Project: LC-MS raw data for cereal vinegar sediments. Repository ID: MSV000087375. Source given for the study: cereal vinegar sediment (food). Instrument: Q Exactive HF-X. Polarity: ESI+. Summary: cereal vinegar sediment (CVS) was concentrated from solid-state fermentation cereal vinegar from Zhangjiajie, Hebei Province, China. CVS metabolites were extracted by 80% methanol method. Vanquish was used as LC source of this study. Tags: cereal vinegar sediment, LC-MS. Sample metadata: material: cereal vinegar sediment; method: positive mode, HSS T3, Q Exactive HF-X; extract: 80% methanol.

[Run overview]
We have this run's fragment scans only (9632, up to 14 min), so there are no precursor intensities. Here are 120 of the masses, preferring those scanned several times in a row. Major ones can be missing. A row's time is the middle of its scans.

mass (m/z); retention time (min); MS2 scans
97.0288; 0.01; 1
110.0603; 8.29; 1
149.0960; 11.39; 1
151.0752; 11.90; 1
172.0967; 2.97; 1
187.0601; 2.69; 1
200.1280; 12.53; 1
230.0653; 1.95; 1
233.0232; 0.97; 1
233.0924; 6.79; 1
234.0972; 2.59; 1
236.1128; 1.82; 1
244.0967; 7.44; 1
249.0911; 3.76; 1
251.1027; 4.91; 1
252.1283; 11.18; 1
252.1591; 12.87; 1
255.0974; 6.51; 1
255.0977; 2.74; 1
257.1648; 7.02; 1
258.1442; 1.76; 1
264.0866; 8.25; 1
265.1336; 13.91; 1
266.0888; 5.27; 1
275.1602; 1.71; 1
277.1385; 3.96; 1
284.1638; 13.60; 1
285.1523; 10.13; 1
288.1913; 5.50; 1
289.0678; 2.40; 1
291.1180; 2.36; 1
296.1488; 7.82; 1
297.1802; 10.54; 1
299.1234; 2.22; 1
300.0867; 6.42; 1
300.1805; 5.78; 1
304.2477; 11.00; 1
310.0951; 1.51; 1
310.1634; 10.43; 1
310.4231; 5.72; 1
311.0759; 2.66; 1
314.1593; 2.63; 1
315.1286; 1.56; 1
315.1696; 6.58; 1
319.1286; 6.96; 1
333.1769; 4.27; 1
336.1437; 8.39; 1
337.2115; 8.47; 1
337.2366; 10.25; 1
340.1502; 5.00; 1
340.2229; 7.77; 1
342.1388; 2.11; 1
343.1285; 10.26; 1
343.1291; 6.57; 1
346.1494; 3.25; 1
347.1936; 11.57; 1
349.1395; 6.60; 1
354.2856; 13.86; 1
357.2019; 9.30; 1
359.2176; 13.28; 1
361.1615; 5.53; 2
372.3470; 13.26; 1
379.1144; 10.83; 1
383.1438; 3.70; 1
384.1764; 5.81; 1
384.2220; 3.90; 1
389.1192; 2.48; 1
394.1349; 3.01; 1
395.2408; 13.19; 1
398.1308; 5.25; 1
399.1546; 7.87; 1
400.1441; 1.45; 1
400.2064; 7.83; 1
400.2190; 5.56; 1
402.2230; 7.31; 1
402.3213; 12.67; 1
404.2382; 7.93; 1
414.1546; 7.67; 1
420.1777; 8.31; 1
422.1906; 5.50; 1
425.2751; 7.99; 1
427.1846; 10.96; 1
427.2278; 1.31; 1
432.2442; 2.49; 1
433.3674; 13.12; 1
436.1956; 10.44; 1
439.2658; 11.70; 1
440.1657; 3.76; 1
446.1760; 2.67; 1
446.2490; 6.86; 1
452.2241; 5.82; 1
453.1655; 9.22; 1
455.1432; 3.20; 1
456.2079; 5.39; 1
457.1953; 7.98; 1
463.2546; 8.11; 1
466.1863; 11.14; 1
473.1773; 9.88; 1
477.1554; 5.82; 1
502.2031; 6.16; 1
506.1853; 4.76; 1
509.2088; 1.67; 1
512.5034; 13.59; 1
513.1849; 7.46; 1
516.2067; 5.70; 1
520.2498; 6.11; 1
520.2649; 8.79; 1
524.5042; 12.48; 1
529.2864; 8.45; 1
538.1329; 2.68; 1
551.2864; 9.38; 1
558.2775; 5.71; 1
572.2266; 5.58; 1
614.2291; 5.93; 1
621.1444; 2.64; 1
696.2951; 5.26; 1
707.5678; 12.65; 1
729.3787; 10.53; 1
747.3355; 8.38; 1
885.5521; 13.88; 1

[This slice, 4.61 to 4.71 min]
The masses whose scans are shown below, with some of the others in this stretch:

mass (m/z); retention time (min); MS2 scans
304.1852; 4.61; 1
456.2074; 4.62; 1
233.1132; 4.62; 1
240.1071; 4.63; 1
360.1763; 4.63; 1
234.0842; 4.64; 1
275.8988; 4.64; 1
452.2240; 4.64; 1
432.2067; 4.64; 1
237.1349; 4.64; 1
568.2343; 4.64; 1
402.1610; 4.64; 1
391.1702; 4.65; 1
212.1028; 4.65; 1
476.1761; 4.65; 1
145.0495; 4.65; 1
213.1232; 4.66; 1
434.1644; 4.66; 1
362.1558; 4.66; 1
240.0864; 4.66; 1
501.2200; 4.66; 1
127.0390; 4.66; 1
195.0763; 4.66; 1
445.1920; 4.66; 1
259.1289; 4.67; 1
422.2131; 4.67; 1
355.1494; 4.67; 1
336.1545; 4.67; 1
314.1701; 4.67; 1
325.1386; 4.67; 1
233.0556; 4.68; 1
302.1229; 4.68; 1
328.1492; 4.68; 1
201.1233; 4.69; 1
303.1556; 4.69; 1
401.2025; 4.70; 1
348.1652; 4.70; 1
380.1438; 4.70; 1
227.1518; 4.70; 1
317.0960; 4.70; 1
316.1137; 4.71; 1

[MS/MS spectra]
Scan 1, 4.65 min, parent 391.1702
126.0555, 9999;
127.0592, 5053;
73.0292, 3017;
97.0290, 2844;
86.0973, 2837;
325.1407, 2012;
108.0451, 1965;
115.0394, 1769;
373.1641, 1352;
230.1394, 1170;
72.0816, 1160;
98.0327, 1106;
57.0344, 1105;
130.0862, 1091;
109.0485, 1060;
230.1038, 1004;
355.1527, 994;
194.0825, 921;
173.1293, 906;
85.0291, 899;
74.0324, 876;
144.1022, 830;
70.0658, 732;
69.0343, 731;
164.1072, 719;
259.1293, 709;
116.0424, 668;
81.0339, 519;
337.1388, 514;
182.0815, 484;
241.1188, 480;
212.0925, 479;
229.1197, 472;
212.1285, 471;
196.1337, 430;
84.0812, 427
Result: Fragments with one fitting formula: 173.1293 C8H17N2O2+, 144.1022 C7H14NO2+, 126.0555 C6H8NO2+, 115.0394 C5H7O3+, 108.0451 C6H6NO+, 97.0290 C5H5O2+, 86.0973 C5H12N+, 85.0291 C4H5O2+, 81.0339 C5H5O+, 73.0292 C3H5O2+, 72.0816 C4H10N+, 70.0658 C4H8N+, 69.0343 C4H5O+. Commonly read as 86.0973 (leucine or isoleucine immonium), though other structures fit. No formula scored well. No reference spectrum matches.

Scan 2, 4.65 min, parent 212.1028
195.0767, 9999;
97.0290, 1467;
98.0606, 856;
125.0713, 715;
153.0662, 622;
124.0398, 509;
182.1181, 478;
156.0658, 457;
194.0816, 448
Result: Composition C9H14N3O3+; not identified further.
Peaks:
- 97.0290 = C5H5O2+
- 98.0606 = C5H8NO+
- 124.0398 = C6H6NO2+ loss of C3H8N2O
- 125.0713 = C6H9N2O+ loss of C3H5NO2
- 153.0662 = C7H9N2O2+ loss of C2H5NO
- 156.0658 = C7H10NO3+ loss of C2H4N2
- 195.0767 = C9H11N2O3+ loss of NH3

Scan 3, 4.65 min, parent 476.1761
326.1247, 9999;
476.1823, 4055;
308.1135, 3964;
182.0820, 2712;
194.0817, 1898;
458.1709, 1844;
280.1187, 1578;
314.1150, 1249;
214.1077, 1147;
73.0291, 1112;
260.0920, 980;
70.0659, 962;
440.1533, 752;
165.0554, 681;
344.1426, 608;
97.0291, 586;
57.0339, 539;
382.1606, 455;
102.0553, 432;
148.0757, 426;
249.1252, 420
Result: Likely formula C20H29NO12 ([M+H]+, ion C20H30NO12+). Class: Carboxylic acids and derivatives.
Peaks:
- 57.0339 = C3H5O+
- 70.0659 = C4H8N+
- 73.0291 = C3H5O2+
- 97.0291 = C5H5O2+
- 102.0553 = C4H8NO2+
- 148.0757 = C9H10NO+
- 165.0554 = C9H9O3+
- 182.0820 = C9H12NO3+
- 194.0817 = C10H12NO3+
- 214.1077 = C10H16NO4+
- 260.0920 = C14H14NO4+
- 280.1187 = C14H18NO5+
- 308.1135 = C15H18NO6+
- 326.1247 = C15H20NO7+
- 476.1823 = C20H30NO12+ precursor

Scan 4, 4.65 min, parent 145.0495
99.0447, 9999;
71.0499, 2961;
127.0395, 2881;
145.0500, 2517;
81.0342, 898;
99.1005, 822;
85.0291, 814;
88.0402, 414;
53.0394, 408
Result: Composition C6H9O4+; not identified further.
Peaks:
- 53.0394 = C4H5+ loss of C2H4O4
- 71.0499 = C4H7O+ loss of C2H2O3
- 81.0342 = C5H5O+ loss of CH2O2 + H2O
- 85.0291 = C4H5O2+ loss of C2H4O2
- 99.0447 = C5H7O2+ loss of CH2O2
- 127.0395 = C6H7O3+ loss of H2O
- 145.0500 = C6H9O4+ precursor

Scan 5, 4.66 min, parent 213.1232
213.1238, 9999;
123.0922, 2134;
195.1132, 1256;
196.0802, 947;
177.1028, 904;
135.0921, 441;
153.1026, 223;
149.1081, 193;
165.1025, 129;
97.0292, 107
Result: Likely formula C10H16N2O3 ([M+H]+, ion C10H17N2O3+).
Peaks:
- 97.0292 = C5H5O2+
- 123.0922 = C7H11N2+ loss of C3H6O3
- 135.0921 = C8H11N2+ loss of C2H6O3
- 149.1081 = C9H13N2+ loss of CH2O2 + H2O
- 153.1026 = C8H13N2O+ loss of C2H4O2
- 165.1025 = C9H13N2O+ loss of CH4O2
- 177.1028 = C10H13N2O+ loss of 2 H2O
- 195.1132 = C10H15N2O2+ loss of H2O
- 213.1238 = C10H17N2O3+ precursor

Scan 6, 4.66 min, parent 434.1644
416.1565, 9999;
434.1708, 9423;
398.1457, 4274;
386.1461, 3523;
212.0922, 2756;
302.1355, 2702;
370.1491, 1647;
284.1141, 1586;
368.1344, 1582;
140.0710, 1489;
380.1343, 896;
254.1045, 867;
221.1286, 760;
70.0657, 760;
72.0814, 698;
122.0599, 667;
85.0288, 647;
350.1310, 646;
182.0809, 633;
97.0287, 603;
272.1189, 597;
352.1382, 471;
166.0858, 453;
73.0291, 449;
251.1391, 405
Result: Neutral losses: H2O to 416.1565, 2 H2O to 398.1457. Fragments with one fitting formula: 140.0710 C7H10NO2+, 97.0287 C5H5O2+, 85.0288 C4H5O2+, 72.0814 C4H10N+, 70.0657 C4H8N+. No formula scored well. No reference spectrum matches.

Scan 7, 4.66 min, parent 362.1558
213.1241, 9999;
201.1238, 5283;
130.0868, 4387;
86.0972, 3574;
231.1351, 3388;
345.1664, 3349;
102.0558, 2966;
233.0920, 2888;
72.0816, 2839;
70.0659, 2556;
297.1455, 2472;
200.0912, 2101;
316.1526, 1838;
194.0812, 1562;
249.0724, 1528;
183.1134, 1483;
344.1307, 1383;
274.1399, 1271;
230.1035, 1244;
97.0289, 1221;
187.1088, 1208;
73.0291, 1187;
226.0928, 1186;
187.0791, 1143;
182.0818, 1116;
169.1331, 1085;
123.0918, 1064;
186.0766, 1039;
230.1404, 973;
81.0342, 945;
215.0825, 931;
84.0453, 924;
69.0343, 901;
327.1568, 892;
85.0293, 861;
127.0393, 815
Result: Likely formula C14H23N3O8 ([M+H]+, ion C14H24N3O8+).
Peaks:
- 69.0343 = C4H5O+
- 70.0659 = C4H8N+
- 72.0816 = C4H10N+
- 73.0291 = C3H5O2+
- 81.0342 = C5H5O+
- 84.0453 = C4H6NO+
- 85.0293 = C4H5O2+
- 86.0972 = C5H12N+
- 97.0289 = C5H5O2+
- 102.0558 = C4H8NO2+
- 123.0918 = C7H11N2+
- 127.0393 = C6H7O3+
- 130.0868 = C6H12NO2+
- 182.0818 = C9H12NO3+
- 183.1134 = C9H15N2O2+
- 186.0766 = C8H12NO4+
- 187.1088 = C8H15N2O3+
- 194.0812 = C10H12NO3+
- 201.1238 = C9H17N2O3+
- 213.1241 = C10H17N2O3+
- 215.0825 = C12H11N2O2+
- 226.0928 = C7H16NO7+
- 230.1035 = C10H16NO5+
- 230.1404 = C11H20NO4+
- 231.1351 = C10H19N2O4+
- 249.0724 = C8H13N2O7+
- 316.1526 = C13H22N3O6+ loss of CH2O2

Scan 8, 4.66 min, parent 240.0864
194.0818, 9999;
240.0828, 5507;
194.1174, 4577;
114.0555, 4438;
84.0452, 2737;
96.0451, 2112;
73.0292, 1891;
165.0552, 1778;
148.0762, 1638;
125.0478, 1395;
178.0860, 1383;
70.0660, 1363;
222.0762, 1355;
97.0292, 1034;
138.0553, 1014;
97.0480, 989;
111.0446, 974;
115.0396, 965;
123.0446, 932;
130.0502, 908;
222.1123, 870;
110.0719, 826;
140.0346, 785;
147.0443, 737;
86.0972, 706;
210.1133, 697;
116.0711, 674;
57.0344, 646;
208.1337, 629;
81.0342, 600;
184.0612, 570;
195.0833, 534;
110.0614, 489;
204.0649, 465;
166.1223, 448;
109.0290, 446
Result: Neutral losses: H2O to 222.0762, CH2O2 to 194.0818, C2H5NO2 to 165.0552. Fragments with one fitting formula: 140.0346 C6H6NO3+, 138.0553 C7H8NO2+, 130.0502 C5H8NO3+, 123.0446 C7H7O2+, 116.0711 C5H10NO2+, 115.0396 C5H7O3+, 114.0555 C5H8NO2+, 111.0446 C6H7O2+, 110.0719 C5H8N3+, 97.0292 C5H5O2+, 96.0451 C5H6NO+, 86.0972 C5H12N+, 84.0452 C4H6NO+, 81.0342 C5H5O+, 73.0292 C3H5O2+, 70.0660 C4H8N+. Commonly read as 84.0452 (glutamate or glutamine fragment), though other structures fit. No formula scored well. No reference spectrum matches.

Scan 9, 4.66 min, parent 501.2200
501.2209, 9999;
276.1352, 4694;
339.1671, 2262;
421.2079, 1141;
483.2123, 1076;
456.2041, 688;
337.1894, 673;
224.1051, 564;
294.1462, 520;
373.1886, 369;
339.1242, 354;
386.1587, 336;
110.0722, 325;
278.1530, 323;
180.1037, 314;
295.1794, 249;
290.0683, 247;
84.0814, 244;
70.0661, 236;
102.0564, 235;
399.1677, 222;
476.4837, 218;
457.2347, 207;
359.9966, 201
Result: Neutral losses: H2O to 483.2123. Fragments with one fitting formula: 110.0722 C5H8N3+, 84.0814 C5H10N+. Formula candidates: C22H29N8O6+ 0.14. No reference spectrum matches.

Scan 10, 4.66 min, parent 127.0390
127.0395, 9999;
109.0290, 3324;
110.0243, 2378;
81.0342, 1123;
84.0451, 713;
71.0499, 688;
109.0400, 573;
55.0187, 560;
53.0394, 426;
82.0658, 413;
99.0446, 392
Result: Composition C6H7O3+; not identified further.
Peaks:
- 53.0394 = C4H5+ loss of C2H2O3
- 55.0187 = C3H3O+ loss of C3H4O2
- 71.0499 = C4H7O+ loss of C2O2
- 81.0342 = C5H5O+ loss of CH2O2
- 99.0446 = C5H7O2+ loss of CO
- 109.0290 = C6H5O2+ loss of H2O
- 127.0395 = C6H7O3+ precursor

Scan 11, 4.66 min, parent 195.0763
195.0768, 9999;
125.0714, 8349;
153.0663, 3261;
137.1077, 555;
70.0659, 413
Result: Composition C9H11N2O3+; not identified further. May be an in-source fragment.
Peaks:
- 70.0659 = C4H8N+
- 125.0714 = C6H9N2O+ loss of C3H2O2
- 153.0663 = C7H9N2O2+ loss of C2H2O
- 195.0768 = C9H11N2O3+ precursor

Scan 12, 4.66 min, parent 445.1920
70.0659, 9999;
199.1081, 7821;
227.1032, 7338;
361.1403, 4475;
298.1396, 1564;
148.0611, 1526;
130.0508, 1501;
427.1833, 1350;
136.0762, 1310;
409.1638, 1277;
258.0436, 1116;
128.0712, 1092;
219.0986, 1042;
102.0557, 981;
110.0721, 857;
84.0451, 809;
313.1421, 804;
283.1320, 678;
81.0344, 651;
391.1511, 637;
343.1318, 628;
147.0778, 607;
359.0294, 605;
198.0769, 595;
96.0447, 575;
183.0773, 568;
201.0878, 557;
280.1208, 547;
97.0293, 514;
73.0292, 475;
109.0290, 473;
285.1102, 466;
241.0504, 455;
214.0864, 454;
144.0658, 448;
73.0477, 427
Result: Likely formula C18H28N4O9 ([M+H]+, ion C18H29N4O9+). Class: Polypeptides.
Peaks:
- 70.0659 = C4H8N+
- 73.0292 = C3H5O2+
- 81.0344 = C5H5O+
- 84.0451 = C4H6NO+
- 96.0447 = C5H6NO+
- 97.0293 = C5H5O2+
- 102.0557 = C4H8NO2+
- 109.0290 = C6H5O2+
- 110.0721 = C5H8N3+
- 128.0712 = C6H10NO2+
- 130.0508 = C5H8NO3+
- 136.0762 = C8H10NO+
- 144.0658 = C6H10NO3+
- 147.0778 = C5H11N2O3+
- 148.0611 = C5H10NO4+
- 183.0773 = C8H11N2O3+
- 198.0769 = C9H12NO4+
- 199.1081 = C9H15N2O3+
- 201.0878 = C8H13N2O4+
- 214.0864 = C13H12NO2+
- 219.0986 = C8H15N2O5+
- 227.1032 = C10H15N2O4+
- 241.0504 = C14H9O4+
- 285.1102 = C12H17N2O6+
- 427.1833 = C18H27N4O8+ loss of H2O

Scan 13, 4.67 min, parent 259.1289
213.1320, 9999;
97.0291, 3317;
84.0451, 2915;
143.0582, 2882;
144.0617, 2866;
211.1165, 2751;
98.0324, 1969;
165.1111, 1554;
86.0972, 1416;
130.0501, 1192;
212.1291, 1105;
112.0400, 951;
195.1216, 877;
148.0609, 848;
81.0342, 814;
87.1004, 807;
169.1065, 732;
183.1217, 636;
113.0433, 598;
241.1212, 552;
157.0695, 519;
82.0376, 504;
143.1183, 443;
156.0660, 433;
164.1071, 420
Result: Fragments with one fitting formula: 148.0609 C5H10NO4+, 130.0501 C5H8NO3+, 112.0400 C5H6NO2+, 97.0291 C5H5O2+, 86.0972 C5H12N+, 84.0451 C4H6NO+, 81.0342 C5H5O+. Commonly read as 84.0451 (glutamate or glutamine fragment), though other structures fit. No formula scored well. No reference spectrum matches.

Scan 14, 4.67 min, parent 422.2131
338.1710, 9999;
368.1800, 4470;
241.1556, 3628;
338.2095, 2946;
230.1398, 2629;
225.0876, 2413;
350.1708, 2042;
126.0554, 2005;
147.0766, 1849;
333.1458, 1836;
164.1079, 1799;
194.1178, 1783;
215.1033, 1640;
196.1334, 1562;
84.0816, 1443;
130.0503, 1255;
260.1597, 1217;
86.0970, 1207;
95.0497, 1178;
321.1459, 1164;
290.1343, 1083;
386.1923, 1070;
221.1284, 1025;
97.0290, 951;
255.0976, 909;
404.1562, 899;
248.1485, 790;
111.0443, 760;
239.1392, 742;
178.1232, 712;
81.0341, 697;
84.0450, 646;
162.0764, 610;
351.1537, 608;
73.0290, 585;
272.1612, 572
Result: Likely formula C17H31N3O9 ([M+H]+, ion C17H32N3O9+).
Peaks:
- 73.0290 = C3H5O2+
- 81.0341 = C5H5O+
- 84.0450 = C4H6NO+
- 84.0816 = C5H10N+
- 86.0970 = C5H12N+
- 95.0497 = C6H7O+
- 97.0290 = C5H5O2+
- 111.0443 = C6H7O2+
- 126.0554 = C6H8NO2+
- 130.0503 = C5H8NO3+
- 147.0766 = C5H11N2O3+
- 162.0764 = C6H12NO4+
- 164.1079 = C10H14NO+
- 178.1232 = C11H16NO+
- 194.1178 = C11H16NO2+
- 196.1334 = C11H18NO2+
- 215.1033 = C9H15N2O4+
- 225.0876 = C10H13N2O4+
- 230.1398 = C11H20NO4+
- 239.1392 = C12H19N2O3+
- 241.1556 = C12H21N2O3+
- 272.1612 = C12H22N3O4+
- 321.1459 = C16H21N2O5+
- 333.1458 = C17H21N2O5+

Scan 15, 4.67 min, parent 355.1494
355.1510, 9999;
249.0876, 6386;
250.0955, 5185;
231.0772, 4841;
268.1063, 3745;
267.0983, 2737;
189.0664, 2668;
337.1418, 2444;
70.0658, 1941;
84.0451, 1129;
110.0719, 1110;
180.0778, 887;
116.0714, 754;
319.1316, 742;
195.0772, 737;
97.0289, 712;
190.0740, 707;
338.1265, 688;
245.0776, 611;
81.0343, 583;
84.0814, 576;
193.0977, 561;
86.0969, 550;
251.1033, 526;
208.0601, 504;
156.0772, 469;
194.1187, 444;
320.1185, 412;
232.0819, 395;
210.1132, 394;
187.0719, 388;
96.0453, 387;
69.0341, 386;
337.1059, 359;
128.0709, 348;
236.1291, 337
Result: Formula only (level 4): ion C16H23N2O7+; adduct uncertain.
Peaks:
- 69.0341 = C4H5O+
- 70.0658 = C4H8N+
- 81.0343 = C5H5O+
- 84.0451 = C4H6NO+
- 84.0814 = C5H10N+
- 86.0969 = C5H12N+
- 96.0453 = C5H6NO+
- 97.0289 = C5H5O2+
- 116.0714 = C5H10NO2+
- 128.0709 = C6H10NO2+
- 187.0719 = C7H11N2O4+
- 189.0664 = C10H9N2O2+
- 190.0740 = C10H10N2O2+•
- 193.0977 = C10H13N2O2+
- 194.1187 = C11H16NO2+
- 195.0772 = C9H11N2O3+
- 210.1132 = C11H16NO3+
- 236.1291 = C13H18NO3+
- 245.0776 = C9H13N2O6+
- 249.0876 = C12H13N2O4+
- 250.0955 = C12H14N2O4+•
- 251.1033 = C12H15N2O4+
- 267.0983 = C12H15N2O5+ loss of C4H8O2
- 268.1063 = C12H16N2O5+•
- 337.1418 = C16H21N2O6+ loss of H2O
- 355.1510 = C16H23N2O7+ precursor

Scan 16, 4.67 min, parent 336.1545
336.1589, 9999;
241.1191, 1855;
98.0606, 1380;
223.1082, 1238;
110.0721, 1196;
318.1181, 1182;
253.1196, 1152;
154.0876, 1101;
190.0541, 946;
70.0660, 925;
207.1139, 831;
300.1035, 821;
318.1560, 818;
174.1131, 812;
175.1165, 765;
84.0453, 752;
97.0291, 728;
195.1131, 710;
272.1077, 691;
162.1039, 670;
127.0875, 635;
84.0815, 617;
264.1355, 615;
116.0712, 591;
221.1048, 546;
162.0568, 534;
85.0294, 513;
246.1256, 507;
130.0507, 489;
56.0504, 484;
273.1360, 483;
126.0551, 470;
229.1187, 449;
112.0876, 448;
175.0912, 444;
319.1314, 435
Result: Neutral losses: C5H7NO3 to 207.1139. Fragments with one fitting formula: 174.1131 C8H16NO3+, 130.0507 C5H8NO3+, 127.0875 C6H11N2O+, 126.0551 C6H8NO2+, 116.0712 C5H10NO2+, 112.0876 C5H10N3+, 110.0721 C5H8N3+, 98.0606 C5H8NO+, 97.0291 C5H5O2+, 84.0815 C5H10N+, 84.0453 C4H6NO+, 70.0660 C4H8N+. Commonly read as 110.0721 (histidine immonium), 84.0815 (lysine or pipecolate immonium), 84.0453 (glutamate or glutamine fragment), though other structures fit. Formula candidates: C16H22N3O5+ 0.48. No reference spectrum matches.

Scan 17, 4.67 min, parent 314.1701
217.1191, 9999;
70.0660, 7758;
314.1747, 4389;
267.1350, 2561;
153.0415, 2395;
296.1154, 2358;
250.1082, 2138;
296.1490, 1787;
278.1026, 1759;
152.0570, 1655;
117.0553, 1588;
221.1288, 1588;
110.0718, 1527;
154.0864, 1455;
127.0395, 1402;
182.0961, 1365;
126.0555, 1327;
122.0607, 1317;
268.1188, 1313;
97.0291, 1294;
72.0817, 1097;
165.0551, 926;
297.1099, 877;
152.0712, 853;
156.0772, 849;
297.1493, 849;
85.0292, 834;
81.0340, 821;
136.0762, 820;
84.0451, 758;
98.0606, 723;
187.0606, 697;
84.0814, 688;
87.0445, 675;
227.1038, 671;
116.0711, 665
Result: Fragments with one fitting formula: 156.0772 C6H10N3O2+, 152.0712 C8H10NO2+, 136.0762 C8H10NO+, 127.0395 C6H7O3+, 126.0555 C6H8NO2+, 122.0607 C7H8NO+, 117.0553 C5H9O3+, 116.0711 C5H10NO2+, 110.0718 C5H8N3+, 98.0606 C5H8NO+, 97.0291 C5H5O2+, 87.0445 C4H7O2+, 85.0292 C4H5O2+, 84.0814 C5H10N+, 84.0451 C4H6NO+, 81.0340 C5H5O+, 70.0660 C4H8N+. Commonly read as 110.0718 (histidine immonium), 70.0660 (proline immonium), though other structures fit. No formula scored well. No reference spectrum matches.

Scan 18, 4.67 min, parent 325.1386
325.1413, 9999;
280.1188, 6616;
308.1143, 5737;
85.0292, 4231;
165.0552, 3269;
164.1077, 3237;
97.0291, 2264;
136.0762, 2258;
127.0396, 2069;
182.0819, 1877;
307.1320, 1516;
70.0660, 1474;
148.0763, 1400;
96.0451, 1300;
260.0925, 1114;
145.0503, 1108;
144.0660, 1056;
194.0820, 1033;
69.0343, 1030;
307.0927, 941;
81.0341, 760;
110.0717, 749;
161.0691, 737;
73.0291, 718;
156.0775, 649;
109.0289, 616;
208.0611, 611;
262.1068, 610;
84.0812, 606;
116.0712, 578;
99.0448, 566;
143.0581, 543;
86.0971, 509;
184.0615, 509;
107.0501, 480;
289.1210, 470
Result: Composition C15H21N2O6+; not identified further. Class: Carboxylic acids and derivatives.
Peaks:
- 69.0343 = C4H5O+
- 70.0660 = C4H8N+
- 73.0291 = C3H5O2+
- 81.0341 = C5H5O+
- 84.0812 = C5H10N+
- 85.0292 = C4H5O2+
- 86.0971 = C5H12N+
- 96.0451 = C5H6NO+
- 97.0291 = C5H5O2+
- 99.0448 = C5H7O2+
- 107.0501 = C7H7O+
- 109.0289 = C6H5O2+
- 116.0712 = C5H10NO2+
- 127.0396 = C6H7O3+
- 136.0762 = C8H10NO+
- 144.0660 = C6H10NO3+
- 145.0503 = C6H9O4+
- 148.0763 = C9H10NO+
- 164.1077 = C10H14NO+
- 165.0552 = C9H9O3+
- 182.0819 = C9H12NO3+
- 184.0615 = C8H10NO4+
- 194.0820 = C10H12NO3+
- 208.0611 = C10H10NO4+
- 260.0925 = C14H14NO4+
- 280.1188 = C14H18NO5+ loss of CH3NO
- 308.1143 = C15H18NO6+ loss of NH3
- 325.1413 = C15H21N2O6+ precursor

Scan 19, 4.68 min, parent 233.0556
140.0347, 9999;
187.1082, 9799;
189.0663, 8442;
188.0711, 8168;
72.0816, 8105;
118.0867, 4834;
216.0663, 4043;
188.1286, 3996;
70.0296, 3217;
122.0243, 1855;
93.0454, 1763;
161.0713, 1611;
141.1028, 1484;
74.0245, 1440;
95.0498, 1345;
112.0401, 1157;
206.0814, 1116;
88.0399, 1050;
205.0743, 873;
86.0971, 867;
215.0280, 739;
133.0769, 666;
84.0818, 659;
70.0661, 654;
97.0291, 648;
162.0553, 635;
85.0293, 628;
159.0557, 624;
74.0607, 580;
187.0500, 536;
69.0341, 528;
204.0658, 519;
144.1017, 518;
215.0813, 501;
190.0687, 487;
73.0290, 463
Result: Neutral losses: CO2 to 189.0663. Fragments with one fitting formula: 161.0713 C9H9N2O+, 140.0347 C6H6NO3+, 133.0769 C8H9N2+, 112.0401 C5H6NO2+, 97.0291 C5H5O2+, 95.0498 C6H7O+, 93.0454 C5H5N2+, 88.0399 C3H6NO2+, 85.0293 C4H5O2+, 74.0607 C3H8NO+, 74.0245 C2H4NO2+, 70.0296 C3H4NO+, 69.0341 C4H5O+. No formula scored well. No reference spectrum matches.

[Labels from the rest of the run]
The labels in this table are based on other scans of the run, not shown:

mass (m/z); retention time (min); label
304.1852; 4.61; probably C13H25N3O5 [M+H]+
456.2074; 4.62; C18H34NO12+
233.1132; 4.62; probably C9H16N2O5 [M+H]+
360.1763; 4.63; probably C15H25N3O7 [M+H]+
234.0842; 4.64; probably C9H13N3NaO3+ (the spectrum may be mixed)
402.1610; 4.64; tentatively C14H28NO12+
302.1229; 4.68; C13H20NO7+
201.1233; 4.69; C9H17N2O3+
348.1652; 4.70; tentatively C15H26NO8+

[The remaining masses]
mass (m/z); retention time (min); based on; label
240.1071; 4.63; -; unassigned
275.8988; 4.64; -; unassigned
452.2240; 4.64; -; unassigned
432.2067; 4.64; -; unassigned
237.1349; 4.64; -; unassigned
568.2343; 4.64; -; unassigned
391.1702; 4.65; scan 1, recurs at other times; unassigned (perhaps background, or a peak's tail)
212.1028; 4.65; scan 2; C9H14N3O3+
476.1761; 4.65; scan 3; probably C20H29NO12 [M+H]+
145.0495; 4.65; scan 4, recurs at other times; C6H9O4+ (perhaps background, or a peak's tail)
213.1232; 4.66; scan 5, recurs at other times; probably C10H16N2O3 [M+H]+ (perhaps background, or a peak's tail)
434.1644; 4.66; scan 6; unassigned
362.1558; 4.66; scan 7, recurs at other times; probably C14H23N3O8 [M+H]+ (perhaps background, or a peak's tail)
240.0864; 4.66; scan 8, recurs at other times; unassigned (perhaps background, or a peak's tail)
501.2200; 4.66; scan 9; unassigned
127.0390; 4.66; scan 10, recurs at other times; C6H7O3+ (perhaps background, or a peak's tail)
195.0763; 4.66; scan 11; C9H11N2O3+
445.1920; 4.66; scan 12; probably C18H28N4O9 [M+H]+
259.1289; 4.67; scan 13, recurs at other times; unassigned (perhaps background, or a peak's tail)
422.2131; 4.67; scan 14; probably C17H31N3O9 [M+H]+
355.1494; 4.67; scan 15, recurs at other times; C16H23N2O7+ (perhaps background, or a peak's tail)
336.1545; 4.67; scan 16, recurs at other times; unassigned (perhaps background, or a peak's tail)
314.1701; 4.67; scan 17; unassigned
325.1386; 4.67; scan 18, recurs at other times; C15H21N2O6+ (perhaps background, or a peak's tail)
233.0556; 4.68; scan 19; unassigned
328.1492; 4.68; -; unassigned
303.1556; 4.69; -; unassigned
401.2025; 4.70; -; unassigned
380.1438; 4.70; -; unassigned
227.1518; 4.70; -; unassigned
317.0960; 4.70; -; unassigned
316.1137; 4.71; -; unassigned